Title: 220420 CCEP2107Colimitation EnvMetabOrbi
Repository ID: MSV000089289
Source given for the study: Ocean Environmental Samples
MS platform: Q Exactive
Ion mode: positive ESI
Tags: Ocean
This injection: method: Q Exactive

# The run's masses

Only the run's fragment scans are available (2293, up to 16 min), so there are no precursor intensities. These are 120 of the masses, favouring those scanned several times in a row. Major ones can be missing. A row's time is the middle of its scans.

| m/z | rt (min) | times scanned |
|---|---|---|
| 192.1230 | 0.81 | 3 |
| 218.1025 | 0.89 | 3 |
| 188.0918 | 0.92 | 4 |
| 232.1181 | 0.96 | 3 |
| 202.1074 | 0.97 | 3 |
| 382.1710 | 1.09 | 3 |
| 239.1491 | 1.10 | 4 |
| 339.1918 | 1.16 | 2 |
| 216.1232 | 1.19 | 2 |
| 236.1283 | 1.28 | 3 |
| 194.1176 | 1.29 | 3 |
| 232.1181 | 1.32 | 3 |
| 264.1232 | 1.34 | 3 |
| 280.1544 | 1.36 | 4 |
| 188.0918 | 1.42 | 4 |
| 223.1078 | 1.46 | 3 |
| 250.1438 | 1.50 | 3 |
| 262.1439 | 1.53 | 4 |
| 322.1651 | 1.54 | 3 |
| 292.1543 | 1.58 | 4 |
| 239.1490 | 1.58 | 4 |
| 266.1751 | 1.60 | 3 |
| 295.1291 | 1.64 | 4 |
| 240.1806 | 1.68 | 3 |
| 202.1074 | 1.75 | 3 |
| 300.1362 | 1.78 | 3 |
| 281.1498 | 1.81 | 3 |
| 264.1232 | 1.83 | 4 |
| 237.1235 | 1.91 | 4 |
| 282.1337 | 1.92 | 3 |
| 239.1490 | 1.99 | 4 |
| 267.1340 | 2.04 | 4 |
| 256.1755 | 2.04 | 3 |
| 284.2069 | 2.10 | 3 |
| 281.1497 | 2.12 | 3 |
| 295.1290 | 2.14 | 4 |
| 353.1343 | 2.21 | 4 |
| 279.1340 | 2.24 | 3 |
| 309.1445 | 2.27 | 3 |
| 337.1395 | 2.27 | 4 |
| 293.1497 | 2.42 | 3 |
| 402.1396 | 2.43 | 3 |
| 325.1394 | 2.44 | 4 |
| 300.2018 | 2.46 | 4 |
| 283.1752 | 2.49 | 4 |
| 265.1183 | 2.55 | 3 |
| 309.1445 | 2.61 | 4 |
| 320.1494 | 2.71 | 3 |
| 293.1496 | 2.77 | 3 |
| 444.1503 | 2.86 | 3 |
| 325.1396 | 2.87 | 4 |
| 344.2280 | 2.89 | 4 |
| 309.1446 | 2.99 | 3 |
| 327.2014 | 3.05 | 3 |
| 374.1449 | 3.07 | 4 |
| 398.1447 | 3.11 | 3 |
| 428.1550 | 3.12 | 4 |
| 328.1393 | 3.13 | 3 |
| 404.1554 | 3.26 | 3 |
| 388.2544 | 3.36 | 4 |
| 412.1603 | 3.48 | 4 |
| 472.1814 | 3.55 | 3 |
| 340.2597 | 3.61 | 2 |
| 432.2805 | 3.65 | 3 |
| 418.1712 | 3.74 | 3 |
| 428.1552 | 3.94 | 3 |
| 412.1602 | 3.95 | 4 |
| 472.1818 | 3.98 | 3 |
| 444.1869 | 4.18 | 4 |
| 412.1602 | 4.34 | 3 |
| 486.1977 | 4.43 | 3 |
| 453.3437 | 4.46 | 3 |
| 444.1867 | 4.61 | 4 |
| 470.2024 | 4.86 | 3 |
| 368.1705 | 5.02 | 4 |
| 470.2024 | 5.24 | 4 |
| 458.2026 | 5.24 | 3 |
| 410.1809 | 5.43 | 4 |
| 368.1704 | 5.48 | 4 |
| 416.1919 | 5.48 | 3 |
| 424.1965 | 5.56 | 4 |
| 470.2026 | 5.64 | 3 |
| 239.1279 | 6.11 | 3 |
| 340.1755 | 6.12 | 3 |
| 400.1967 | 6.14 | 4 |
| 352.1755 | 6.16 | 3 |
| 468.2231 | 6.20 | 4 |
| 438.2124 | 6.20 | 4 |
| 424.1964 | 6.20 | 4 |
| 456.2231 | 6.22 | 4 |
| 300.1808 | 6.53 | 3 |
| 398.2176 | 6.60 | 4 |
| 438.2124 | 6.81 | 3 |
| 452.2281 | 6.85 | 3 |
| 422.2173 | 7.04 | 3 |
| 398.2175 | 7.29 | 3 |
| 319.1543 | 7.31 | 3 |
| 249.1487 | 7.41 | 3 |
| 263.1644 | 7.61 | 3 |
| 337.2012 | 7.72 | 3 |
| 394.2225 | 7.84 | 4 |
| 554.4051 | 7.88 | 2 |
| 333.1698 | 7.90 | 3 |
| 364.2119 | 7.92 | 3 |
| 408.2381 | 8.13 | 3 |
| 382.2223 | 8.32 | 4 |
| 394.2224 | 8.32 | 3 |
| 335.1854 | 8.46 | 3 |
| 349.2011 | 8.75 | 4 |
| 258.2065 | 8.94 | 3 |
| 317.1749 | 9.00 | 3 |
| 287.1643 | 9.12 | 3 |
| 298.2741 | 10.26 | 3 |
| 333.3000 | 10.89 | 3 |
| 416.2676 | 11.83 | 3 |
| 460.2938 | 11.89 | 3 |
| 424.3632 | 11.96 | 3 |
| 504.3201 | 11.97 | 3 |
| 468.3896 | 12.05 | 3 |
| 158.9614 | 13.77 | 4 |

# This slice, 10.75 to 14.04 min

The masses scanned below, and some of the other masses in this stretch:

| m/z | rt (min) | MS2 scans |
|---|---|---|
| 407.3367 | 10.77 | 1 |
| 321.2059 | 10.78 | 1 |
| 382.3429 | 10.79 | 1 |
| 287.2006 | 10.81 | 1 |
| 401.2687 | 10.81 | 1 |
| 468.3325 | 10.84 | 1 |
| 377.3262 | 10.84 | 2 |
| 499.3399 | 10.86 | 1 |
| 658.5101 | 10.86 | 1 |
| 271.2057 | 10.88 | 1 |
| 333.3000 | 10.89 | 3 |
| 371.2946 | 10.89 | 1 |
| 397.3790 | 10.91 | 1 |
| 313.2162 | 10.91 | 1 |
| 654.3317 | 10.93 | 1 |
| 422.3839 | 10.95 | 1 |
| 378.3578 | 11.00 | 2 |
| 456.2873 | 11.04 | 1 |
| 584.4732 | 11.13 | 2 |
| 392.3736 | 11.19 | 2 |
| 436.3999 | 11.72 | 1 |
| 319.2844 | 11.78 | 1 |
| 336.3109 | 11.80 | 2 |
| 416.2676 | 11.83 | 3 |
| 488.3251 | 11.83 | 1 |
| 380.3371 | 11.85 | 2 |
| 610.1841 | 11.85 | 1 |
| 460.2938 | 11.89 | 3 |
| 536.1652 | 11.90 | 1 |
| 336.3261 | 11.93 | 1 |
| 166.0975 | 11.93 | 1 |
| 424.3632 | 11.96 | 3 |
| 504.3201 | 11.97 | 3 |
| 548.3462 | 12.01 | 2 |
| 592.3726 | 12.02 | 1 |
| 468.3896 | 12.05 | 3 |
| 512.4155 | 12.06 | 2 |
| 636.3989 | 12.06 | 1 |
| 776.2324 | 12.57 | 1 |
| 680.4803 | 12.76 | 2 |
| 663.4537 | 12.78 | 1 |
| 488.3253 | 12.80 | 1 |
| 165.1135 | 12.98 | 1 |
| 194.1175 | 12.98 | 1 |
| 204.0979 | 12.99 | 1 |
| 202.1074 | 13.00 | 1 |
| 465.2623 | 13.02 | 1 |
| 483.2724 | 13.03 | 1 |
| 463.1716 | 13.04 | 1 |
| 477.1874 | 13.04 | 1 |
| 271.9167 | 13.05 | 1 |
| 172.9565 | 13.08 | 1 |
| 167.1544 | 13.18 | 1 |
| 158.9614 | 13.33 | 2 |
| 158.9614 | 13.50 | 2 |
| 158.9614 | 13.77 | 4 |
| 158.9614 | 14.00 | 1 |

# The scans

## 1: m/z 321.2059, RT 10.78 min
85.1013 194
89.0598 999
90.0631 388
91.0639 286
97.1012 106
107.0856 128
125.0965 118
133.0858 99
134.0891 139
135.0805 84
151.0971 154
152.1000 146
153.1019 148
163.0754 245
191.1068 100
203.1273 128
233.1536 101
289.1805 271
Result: C19H29O4+; most likely C19H28O4 as [M+H]+. No structure assigned. Estimated probability 0.96.
Peak assignments:
85.1013: C6H13+
97.1012: C7H13+
107.0856: C8H11+
125.0965: C8H13O+ (C11H16O3 lost)
135.0805: C9H11O+ (C10H18O3 lost)
151.0971: C6H15O4+ (C13H14 lost)
163.0754: C10H11O2+ (C9H18O2 lost)
191.1068: C12H15O2+ (C7H14O2 lost)
203.1273: C10H19O4+ (C9H10 lost)
233.1536: C15H21O2+ (C4H8O2 lost)
289.1805: C18H25O3+ (CH4O lost)

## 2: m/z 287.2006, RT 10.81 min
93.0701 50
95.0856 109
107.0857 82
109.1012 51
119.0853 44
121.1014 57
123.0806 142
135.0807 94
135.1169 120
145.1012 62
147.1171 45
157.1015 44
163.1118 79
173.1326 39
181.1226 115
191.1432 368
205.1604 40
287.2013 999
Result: Composition C19H27O2+; not identified further. Estimated probability 1.00.
Peak assignments:
93.0701: C7H9+ (C12H18O2 lost)
95.0856: C7H11+ (C12H16O2 lost)
107.0857: C8H11+ (C11H16O2 lost)
109.1012: C8H13+ (C11H14O2 lost)
119.0853: C9H11+ (C10H16O2 lost)
121.1014: C9H13+ (C10H14O2 lost)
123.0806: C8H11O+ (C11H16O lost)
135.0807: C9H11O+ (C10H16O lost)
135.1169: C10H15+ (C9H12O2 lost)
145.1012: C11H13+ (C8H14O2 lost)
147.1171: C11H15+ (C8H12O2 lost)
157.1015: C12H13+ (C7H14O2 lost)
163.1118: C11H15O+ (C8H12O lost)
173.1326: C13H17+ (C6H10O2 lost)
181.1226: C11H17O2+ (C8H10 lost)
191.1432: C13H19O+ (C6H8O lost)
287.2013: C19H27O2+ (precursor)

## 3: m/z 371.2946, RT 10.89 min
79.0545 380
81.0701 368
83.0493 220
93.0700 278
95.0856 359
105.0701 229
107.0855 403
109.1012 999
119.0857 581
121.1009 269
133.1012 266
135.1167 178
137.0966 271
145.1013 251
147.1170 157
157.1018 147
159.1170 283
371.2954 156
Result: Composition C25H39O2+; not identified further. Estimated probability 1.00.
Peak assignments:
79.0545: C6H7+
81.0701: C6H9+
83.0493: C5H7O+
93.0700: C7H9+
95.0856: C7H11+
105.0701: C8H9+
107.0855: C8H11+
109.1012: C8H13+
119.0857: C9H11+
121.1009: C9H13+
133.1012: C10H13+
135.1167: C10H15+
137.0966: C9H13O+
145.1013: C11H13+
147.1170: C11H15+
157.1018: C12H13+
159.1170: C12H15+
371.2954: C25H39O2+ (precursor)

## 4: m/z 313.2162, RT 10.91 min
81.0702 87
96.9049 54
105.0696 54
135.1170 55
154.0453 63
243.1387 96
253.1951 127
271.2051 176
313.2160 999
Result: Composition C21H29O2+; not identified further. Estimated probability 1.00.
Peak assignments:
81.0702: C6H9+
105.0696: C8H9+
135.1170: C10H15+ (C11H14O2 lost)
243.1387: C16H19O2+ (C5H10 lost)
253.1951: C19H25+ (C2H4O2 lost)
271.2051: C19H27O+ (C2H2O lost)
313.2160: C21H29O2+ (precursor)

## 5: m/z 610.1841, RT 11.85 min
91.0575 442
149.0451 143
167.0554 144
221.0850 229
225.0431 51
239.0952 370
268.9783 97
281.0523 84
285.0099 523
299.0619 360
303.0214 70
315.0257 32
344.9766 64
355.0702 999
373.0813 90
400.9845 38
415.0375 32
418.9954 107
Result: Likely siloxane background ion. Estimated probability 0.95.

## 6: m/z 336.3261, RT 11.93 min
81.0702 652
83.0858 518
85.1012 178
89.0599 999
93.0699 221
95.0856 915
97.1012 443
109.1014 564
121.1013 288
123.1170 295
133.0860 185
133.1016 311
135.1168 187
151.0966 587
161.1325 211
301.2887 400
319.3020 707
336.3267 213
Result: Tentative composition C22H42NO+. Estimated probability 0.87.
Peak assignments:
81.0702: C6H9+
83.0858: C6H11+
85.1012: C6H13+
93.0699: C7H9+
95.0856: C7H11+
97.1012: C7H13+
109.1014: C8H13+
121.1013: C9H13+
123.1170: C9H15+
133.1016: C10H13+
135.1168: C10H15+
161.1325: C12H17+
301.2887: C22H37+ (H2O + NH3 lost)
336.3267: C22H42NO+ (precursor)

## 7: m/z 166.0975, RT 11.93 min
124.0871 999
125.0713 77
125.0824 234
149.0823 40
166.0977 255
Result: C8H12N3O+; most likely C8H11N3O as [M+H]+. No structure assigned. Estimated probability 1.00.
Peak assignments:
124.0871: C6H10N3+ (C2H2O lost)
125.0713: C6H9N2O+ (C2H3N lost)
166.0977: C8H12N3O+ (precursor)
Chance of each structure for C8H11N3O [M+H]+:
N-(2,5-dimethylpyrimidin-4-yl)acetamide, CC(=O)Nc1nc(C)ncc1C (in silico) 8%
N-(2,6-dimethylpyrimidin-4-yl)acetamide, CC(=O)Nc1cc(C)nc(C)n1 (in silico) 6%
N-(4,6-dimethylpyrimidin-2-yl)acetamide, CC(=O)Nc1nc(C)cc(C)n1 6%
something else 80%

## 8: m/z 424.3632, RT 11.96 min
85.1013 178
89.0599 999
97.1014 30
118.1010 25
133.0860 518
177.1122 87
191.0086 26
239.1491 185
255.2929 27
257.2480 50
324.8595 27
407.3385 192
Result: Laureth-5, CCCCCCCCCCCCOCCOCCOCCOCCOCCO or a close isomer (C22H46O6, [M+NH4]+). Estimated probability 0.94.
Peak assignments:
85.1013: C6H13+
239.1491: C10H23O6+ (C12H27N lost)
Chance of each structure for C22H46O6 [M+NH4]+:
Laureth-5, CCCCCCCCCCCCOCCOCCOCCOCCOCCO 41%
something else 59%

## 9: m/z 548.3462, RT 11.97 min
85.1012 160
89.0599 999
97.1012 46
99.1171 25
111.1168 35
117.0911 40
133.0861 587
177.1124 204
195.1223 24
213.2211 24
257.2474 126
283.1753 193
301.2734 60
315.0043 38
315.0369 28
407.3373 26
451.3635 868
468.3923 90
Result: [M+NH4]+ of C24H50O10S; a weak lead is CCCCCCCCCCCCOCCOCCOCCOCCOCCOCCOS(=O)(=O)O or something close to it. Estimated probability 0.70.
Peak assignments:
85.1012: C6H13+
89.0599: C4H9O2+
97.1012: C7H13+
117.0911: C6H13O2+
133.0861: C6H13O3+
177.1124: C8H17O4+
257.2474: C16H33O2+
283.1753: C12H27O7+
301.2734: C18H37O3+
451.3635: C24H51O7+ (H3NO3S lost)

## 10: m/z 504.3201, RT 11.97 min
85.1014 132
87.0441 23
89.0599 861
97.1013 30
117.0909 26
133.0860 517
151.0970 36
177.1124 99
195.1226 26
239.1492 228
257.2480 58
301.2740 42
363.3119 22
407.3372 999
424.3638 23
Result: Likely C12-alkyl-5-ethoxy-sulfate, CCCCCCCCCCCCOCCOCCOCCOCCOCCOS(=O)(=O)O or a close isomer (C22H46O9S, [M+NH4]+). Estimated probability 0.74. Class: Organic sulfuric acids and derivatives.
Peak assignments:
85.1014: C6H13+
89.0599: C4H9O2+
133.0860: C6H13O3+
177.1124: C8H17O4+
239.1492: C10H23O6+
257.2480: C16H33O2+
301.2740: C18H37O3+
407.3372: C22H47O6+ (H3NO3S lost)

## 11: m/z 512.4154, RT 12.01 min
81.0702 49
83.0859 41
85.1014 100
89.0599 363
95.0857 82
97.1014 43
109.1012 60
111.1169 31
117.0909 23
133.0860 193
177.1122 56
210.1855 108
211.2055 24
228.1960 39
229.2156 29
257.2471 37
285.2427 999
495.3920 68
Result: Composition C26H58NO8+; not identified further. Some main peaks are unassigned, so the spectrum may be mixed.

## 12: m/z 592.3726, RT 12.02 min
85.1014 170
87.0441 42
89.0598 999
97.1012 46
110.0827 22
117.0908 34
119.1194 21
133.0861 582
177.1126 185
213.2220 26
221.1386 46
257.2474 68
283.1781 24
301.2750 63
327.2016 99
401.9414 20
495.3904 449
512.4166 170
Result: [M+NH4]+ of C26H54O11S; a weak lead is CCCCCCCCCCCCOCCOCCOCCOCCOCCOCCOCCOS(=O)(=O)O or something close to it. Estimated probability 0.57. Class: Organic sulfuric acids and derivatives.
Peak assignments:
85.1014: C6H13+
87.0441: C4H7O2+
89.0598: C4H9O2+
97.1012: C7H13+
133.0861: C6H13O3+
177.1126: C8H17O4+
221.1386: C10H21O5+
257.2474: C16H33O2+
301.2750: C18H37O3+
327.2016: C14H31O8+
495.3904: C26H55O8+ (H3NO3S lost)

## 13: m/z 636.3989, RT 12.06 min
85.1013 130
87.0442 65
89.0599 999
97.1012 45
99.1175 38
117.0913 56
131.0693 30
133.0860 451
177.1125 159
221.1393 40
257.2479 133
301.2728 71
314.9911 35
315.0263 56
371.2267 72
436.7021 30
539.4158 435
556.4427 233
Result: Likely CCCCCCCCCCCCOCCOCCOCCOCCOCCOCCOCCOCCOS(=O)(=O)O or a close isomer (C28H58O12S, [M+NH4]+). Estimated probability 0.72. Class: Organic sulfuric acids and derivatives.
Peak assignments:
85.1013: C6H13+
87.0442: C4H7O2+
89.0599: C4H9O2+
97.1012: C7H13+
117.0913: C6H13O2+
133.0860: C6H13O3+
177.1125: C8H17O4+
257.2479: C16H33O2+
539.4158: C28H59O9+ (H3NO3S lost)

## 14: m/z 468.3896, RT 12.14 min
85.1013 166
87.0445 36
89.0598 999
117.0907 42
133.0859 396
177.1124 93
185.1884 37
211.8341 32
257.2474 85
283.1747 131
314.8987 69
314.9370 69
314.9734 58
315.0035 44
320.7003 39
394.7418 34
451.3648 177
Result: C24H54NO7+; most likely C24H50O7 as [M+NH4]+. No structure assigned. Estimated probability 0.80. Class: Organooxygen compounds.
Peak assignments:
85.1013: C6H13+
117.0907: C6H13O2+
257.2474: C16H33O2+
283.1747: C12H27O7+ (C12H27N lost)
Chance of each structure for C24H50O7 [M+NH4]+:
Hexaethylene glycol monododecyl ether, CCCCCCCCCCCCOCCOCCOCCOCCOCCOCCO 20%
CCCCCCCCCCC(C)OCCOCCOCCOCCOCCOCCO (in silico) 5%
something else 75%

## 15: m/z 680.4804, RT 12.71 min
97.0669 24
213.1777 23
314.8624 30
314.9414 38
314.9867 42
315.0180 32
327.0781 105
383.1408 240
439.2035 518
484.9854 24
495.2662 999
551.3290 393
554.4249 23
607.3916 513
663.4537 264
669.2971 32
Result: Likely Tris(2,4-di-tert-butylphenyl)phosphate, CC(C)(C)c1ccc(OP(=O)(Oc2ccc(C(C)(C)C)cc2C(C)(C)C)Oc2ccc(C(C)(C)C)cc2C(C)(C)C)c(C(C)(C)C)c1 (C42H63O4P, [M+NH4]+). Estimated probability 0.83.
Peak assignments:
327.0781: C18H16O4P+
383.1408: C22H24O4P+
439.2035: C26H32O4P+
495.2662: C30H40O4P+ (C12H27N lost)
551.3290: C34H48O4P+ (C8H19N lost)
607.3916: C38H56O4P+ (C4H11N lost)
663.4537: C42H64O4P+ (NH3 lost)
Chance of each structure for C42H63O4P [M+NH4]+:
Tris(2,4-di-tert-butylphenyl)phosphate, CC(C)(C)c1ccc(OP(=O)(Oc2ccc(C(C)(C)C)cc2C(C)(C)C)Oc2ccc(C(C)(C)C)cc2C(C)(C)C)c(C(C)(C)C)c1 83%
something else 17%

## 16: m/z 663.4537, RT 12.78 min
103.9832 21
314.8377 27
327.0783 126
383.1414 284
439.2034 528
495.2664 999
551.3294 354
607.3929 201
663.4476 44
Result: Appears at about the same time as scan 15, and the two masses fit one molecule, C42H63O4P, as [M+NH4]+ there and [M+H]+ here. C42H63O4P, seen as [M+H]+. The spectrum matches Tris(2,4-di-tert-butylphenyl)phosphate, CC(C)(C)c1ccc(OP(=O)(Oc2ccc(C(C)(C)C)cc2C(C)(C)C)Oc2ccc(C(C)(C)C)cc2C(C)(C)C)c(C(C)(C)C)c1 (MSI level 2). Stereochemistry is not determined. Belongs to Organic phosphoric acids and derivatives.
Peak assignments:
383.1414: C22H24O4P+
439.2034: C26H32O4P+
495.2664: C30H40O4P+ (C12H24 lost)
551.3294: C34H48O4P+ (C8H16 lost)
607.3929: C38H56O4P+ (C4H8 lost)
663.4476: C42H64O4P+ (precursor)

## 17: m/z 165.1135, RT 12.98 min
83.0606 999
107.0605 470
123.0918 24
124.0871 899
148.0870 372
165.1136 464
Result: Composition C8H13N4+; not identified further. Estimated probability 1.00.
Peak assignments:
83.0606: C4H7N2+ (C4H6N2 lost)
107.0605: C6H7N2+ (C2H6N2 lost)
124.0871: C6H10N3+ (C2H3N lost)
148.0870: C8H10N3+ (NH3 lost)
165.1136: C8H13N4+ (precursor)

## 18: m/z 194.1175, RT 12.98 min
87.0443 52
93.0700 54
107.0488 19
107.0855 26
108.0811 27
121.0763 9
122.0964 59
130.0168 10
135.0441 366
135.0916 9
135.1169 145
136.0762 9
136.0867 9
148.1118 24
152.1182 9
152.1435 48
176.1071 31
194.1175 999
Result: Composition C11H16NO2+; not identified further. Estimated probability 0.98.
Peak assignments:
87.0443: C4H7O2+ (C7H9N lost)
93.0700: C7H9+ (C4H7NO2 lost)
107.0488: C7H7O+ (C4H9NO lost)
107.0855: C8H11+ (C3H5NO2 lost)
108.0811: C7H10N+ (C4H6O2 lost)
122.0964: C8H12N+ (C3H4O2 lost)
135.0441: C8H7O2+ (C3H9N lost)
135.1169: C10H15+ (CHNO2 lost)
148.1118: C10H14N+ (CH2O2 lost)
176.1071: C11H14NO+ (H2O lost)
194.1175: C11H16NO2+ (precursor)

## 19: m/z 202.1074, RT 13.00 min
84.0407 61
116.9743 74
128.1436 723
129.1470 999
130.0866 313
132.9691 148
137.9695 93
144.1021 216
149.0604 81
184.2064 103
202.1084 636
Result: Composition C9H16NO4+; not identified further. This scan alone may not settle the call.

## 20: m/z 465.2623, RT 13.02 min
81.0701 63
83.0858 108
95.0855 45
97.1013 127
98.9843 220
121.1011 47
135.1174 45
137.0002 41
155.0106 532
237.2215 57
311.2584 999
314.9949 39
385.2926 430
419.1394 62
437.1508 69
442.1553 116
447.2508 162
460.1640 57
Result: Tentatively the lipid LPG 16:1 (C22H43O9P, [M+H-H2O]+). Estimated probability 0.52.
Peak assignments:
81.0701: C6H9+
83.0858: C6H11+
95.0855: C7H11+
97.1013: C7H13+
98.9843: H4O4P+
121.1011: C9H13+
135.1174: C10H15+
137.0002: C3H6O4P+
155.0106: C3H8O5P+
237.2215: C16H29O+
311.2584: C19H35O3+ (C3H7O5P lost)
447.2508: C22H40O7P+ (H2O lost)

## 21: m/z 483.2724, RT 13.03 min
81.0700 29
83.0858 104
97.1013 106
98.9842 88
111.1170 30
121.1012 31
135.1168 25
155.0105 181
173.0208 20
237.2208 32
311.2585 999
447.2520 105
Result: Comes out with scan 20, and the two masses fit one molecule, C22H43O9P, as [M+H-H2O]+ there and [M+H]+ here. That would make the ion C22H44O9P+.
Peak assignments:
83.0858: C6H11+
97.1013: C7H13+
98.9842: H4O4P+
155.0105: C3H8O5P+
311.2585: C19H35O3+ (C3H9O6P lost)
447.2520: C22H40O7P+ (2 H2O lost)

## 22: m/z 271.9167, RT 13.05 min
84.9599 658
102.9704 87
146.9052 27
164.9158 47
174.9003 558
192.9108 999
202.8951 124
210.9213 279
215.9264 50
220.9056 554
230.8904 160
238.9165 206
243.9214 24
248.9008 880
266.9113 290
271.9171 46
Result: Likely inorganic or metal-containing ion. Estimated probability 0.80.

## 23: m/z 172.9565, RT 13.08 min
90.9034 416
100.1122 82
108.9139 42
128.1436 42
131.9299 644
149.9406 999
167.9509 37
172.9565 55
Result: Likely inorganic or metal-containing ion. Estimated probability 0.80.

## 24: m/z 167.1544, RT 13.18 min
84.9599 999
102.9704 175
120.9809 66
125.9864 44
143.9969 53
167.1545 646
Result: Tentative composition C10H19N2+. This spectrum alone may not be enough to confirm it. Some main peaks are unassigned, so the spectrum may be mixed.

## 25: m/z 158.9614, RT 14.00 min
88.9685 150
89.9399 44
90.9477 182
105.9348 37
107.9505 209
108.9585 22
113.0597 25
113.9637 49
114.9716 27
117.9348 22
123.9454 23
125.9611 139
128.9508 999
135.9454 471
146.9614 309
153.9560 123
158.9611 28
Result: Likely salt cluster ion. Estimated probability 0.80.

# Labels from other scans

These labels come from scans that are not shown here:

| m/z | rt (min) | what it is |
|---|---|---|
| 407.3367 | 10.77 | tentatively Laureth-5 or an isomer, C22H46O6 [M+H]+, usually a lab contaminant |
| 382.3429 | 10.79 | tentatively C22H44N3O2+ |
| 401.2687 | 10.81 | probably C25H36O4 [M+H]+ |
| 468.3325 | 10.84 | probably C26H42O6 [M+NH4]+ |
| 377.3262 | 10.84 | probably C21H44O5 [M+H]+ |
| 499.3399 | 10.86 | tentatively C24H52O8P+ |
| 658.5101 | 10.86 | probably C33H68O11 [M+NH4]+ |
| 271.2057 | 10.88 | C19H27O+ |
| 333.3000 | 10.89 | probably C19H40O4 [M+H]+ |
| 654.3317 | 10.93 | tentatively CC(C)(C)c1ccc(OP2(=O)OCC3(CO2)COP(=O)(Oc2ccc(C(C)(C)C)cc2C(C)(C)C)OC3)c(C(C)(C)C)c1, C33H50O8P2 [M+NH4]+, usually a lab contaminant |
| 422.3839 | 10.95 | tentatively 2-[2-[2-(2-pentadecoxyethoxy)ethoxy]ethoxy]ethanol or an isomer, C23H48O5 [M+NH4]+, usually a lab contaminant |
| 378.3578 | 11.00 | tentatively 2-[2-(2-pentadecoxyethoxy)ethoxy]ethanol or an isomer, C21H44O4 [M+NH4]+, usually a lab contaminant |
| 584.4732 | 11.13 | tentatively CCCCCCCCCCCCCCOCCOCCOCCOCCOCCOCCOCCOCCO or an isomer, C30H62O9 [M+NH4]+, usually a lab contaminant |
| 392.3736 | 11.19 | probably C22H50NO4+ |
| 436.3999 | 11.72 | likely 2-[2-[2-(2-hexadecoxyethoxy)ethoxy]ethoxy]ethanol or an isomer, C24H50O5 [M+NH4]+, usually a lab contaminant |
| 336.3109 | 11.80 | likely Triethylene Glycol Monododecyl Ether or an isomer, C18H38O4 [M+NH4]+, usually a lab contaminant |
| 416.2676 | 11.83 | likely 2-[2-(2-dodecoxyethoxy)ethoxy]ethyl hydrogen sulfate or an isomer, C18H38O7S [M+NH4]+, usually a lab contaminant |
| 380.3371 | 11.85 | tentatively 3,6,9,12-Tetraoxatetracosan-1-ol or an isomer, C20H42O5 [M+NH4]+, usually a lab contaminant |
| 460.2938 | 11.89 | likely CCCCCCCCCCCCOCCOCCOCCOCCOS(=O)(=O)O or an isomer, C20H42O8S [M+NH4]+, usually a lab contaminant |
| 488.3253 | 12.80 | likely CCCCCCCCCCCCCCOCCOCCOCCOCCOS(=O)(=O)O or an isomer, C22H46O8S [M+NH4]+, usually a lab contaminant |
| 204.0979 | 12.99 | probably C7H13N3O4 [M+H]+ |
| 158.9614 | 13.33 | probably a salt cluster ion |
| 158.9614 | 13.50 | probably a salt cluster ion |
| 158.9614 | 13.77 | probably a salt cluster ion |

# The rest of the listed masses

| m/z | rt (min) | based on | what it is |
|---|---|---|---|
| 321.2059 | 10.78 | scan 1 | probably C19H28O4 [M+H]+ |
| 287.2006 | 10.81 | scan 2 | C19H27O2+ |
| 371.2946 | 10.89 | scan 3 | C25H39O2+ |
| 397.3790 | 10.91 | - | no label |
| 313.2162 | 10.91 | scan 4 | C21H29O2+ |
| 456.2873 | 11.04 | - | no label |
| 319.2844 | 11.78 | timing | probably [M+H]+ of the molecule that gives 336.3109 (likely Triethylene Glycol Monododecyl Ether or an isomer), usually a lab contaminant |
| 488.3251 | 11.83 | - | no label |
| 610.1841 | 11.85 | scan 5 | probably a siloxane background ion |
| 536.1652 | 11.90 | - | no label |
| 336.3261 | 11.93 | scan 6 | tentatively C22H42NO+ |
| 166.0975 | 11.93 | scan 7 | probably C8H11N3O [M+H]+ |
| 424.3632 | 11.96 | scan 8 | Laureth-5 or an isomer, C22H46O6 [M+NH4]+, usually a lab contaminant |
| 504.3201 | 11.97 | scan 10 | likely C12-alkyl-5-ethoxy-sulfate or an isomer, C22H46O9S [M+NH4]+, usually a lab contaminant |
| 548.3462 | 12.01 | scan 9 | tentatively CCCCCCCCCCCCOCCOCCOCCOCCOCCOCCOS(=O)(=O)O or an isomer, C24H50O10S [M+NH4]+, usually a lab contaminant |
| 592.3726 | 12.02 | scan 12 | tentatively CCCCCCCCCCCCOCCOCCOCCOCCOCCOCCOCCOS(=O)(=O)O or an isomer, C26H54O11S [M+NH4]+, usually a lab contaminant |
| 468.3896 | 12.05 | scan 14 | probably C24H50O7 [M+NH4]+, in a PEG-type series, so probably a contaminant |
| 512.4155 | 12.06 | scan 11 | probably C26H58NO8+ (the spectrum may be mixed), in a PEG-type series, so probably a contaminant |
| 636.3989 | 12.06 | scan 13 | likely CCCCCCCCCCCCOCCOCCOCCOCCOCCOCCOCCOCCOS(=O)(=O)O or an isomer, C28H58O12S [M+NH4]+, usually a lab contaminant |
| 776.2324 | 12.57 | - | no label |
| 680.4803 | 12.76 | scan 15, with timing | probably [M+NH4]+ of the molecule that gives 663.4537 (putatively Tris(2,4-di-tert-butylphenyl)phosphate), usually a lab contaminant |
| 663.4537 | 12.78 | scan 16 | putatively Tris(2,4-di-tert-butylphenyl)phosphate, C42H63O4P [M+H]+, usually a lab contaminant |
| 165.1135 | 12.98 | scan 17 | C8H13N4+ |
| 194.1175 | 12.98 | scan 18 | C11H16NO2+ |
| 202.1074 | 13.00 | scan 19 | probably C9H16NO4+ |
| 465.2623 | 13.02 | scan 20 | tentatively LPG 16:1, C22H43O9P [M+H-H2O]+ |
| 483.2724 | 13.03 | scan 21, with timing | probably [M+H]+ of the molecule that gives 465.2623 (tentatively LPG 16:1) |
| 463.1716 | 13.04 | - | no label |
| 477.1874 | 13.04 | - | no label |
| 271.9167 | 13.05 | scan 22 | probably an inorganic or metal-containing ion |
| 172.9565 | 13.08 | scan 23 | probably an inorganic or metal-containing ion |
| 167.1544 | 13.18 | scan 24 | tentatively C10H19N2+ (the spectrum may be mixed) |
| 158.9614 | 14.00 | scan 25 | probably a salt cluster ion |

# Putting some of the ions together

- At 11.80 min, 2 masses probably come from one molecule, likely Triethylene Glycol Monododecyl Ether or an isomer (C18H38O4), usually a lab contaminant: 336.3109 [M+NH4]+ and 319.2844 [M+H]+.
- At 12.78 min, 2 masses probably come from one molecule, putatively Tris(2,4-di-tert-butylphenyl)phosphate (C42H63O4P), usually a lab contaminant: 663.4537 [M+H]+ and 680.4803 [M+NH4]+.
- At 13.02 min, 2 masses probably come from one molecule, tentatively LPG 16:1 (C22H43O9P): 465.2623 [M+H-H2O]+ and 483.2724 [M+H]+.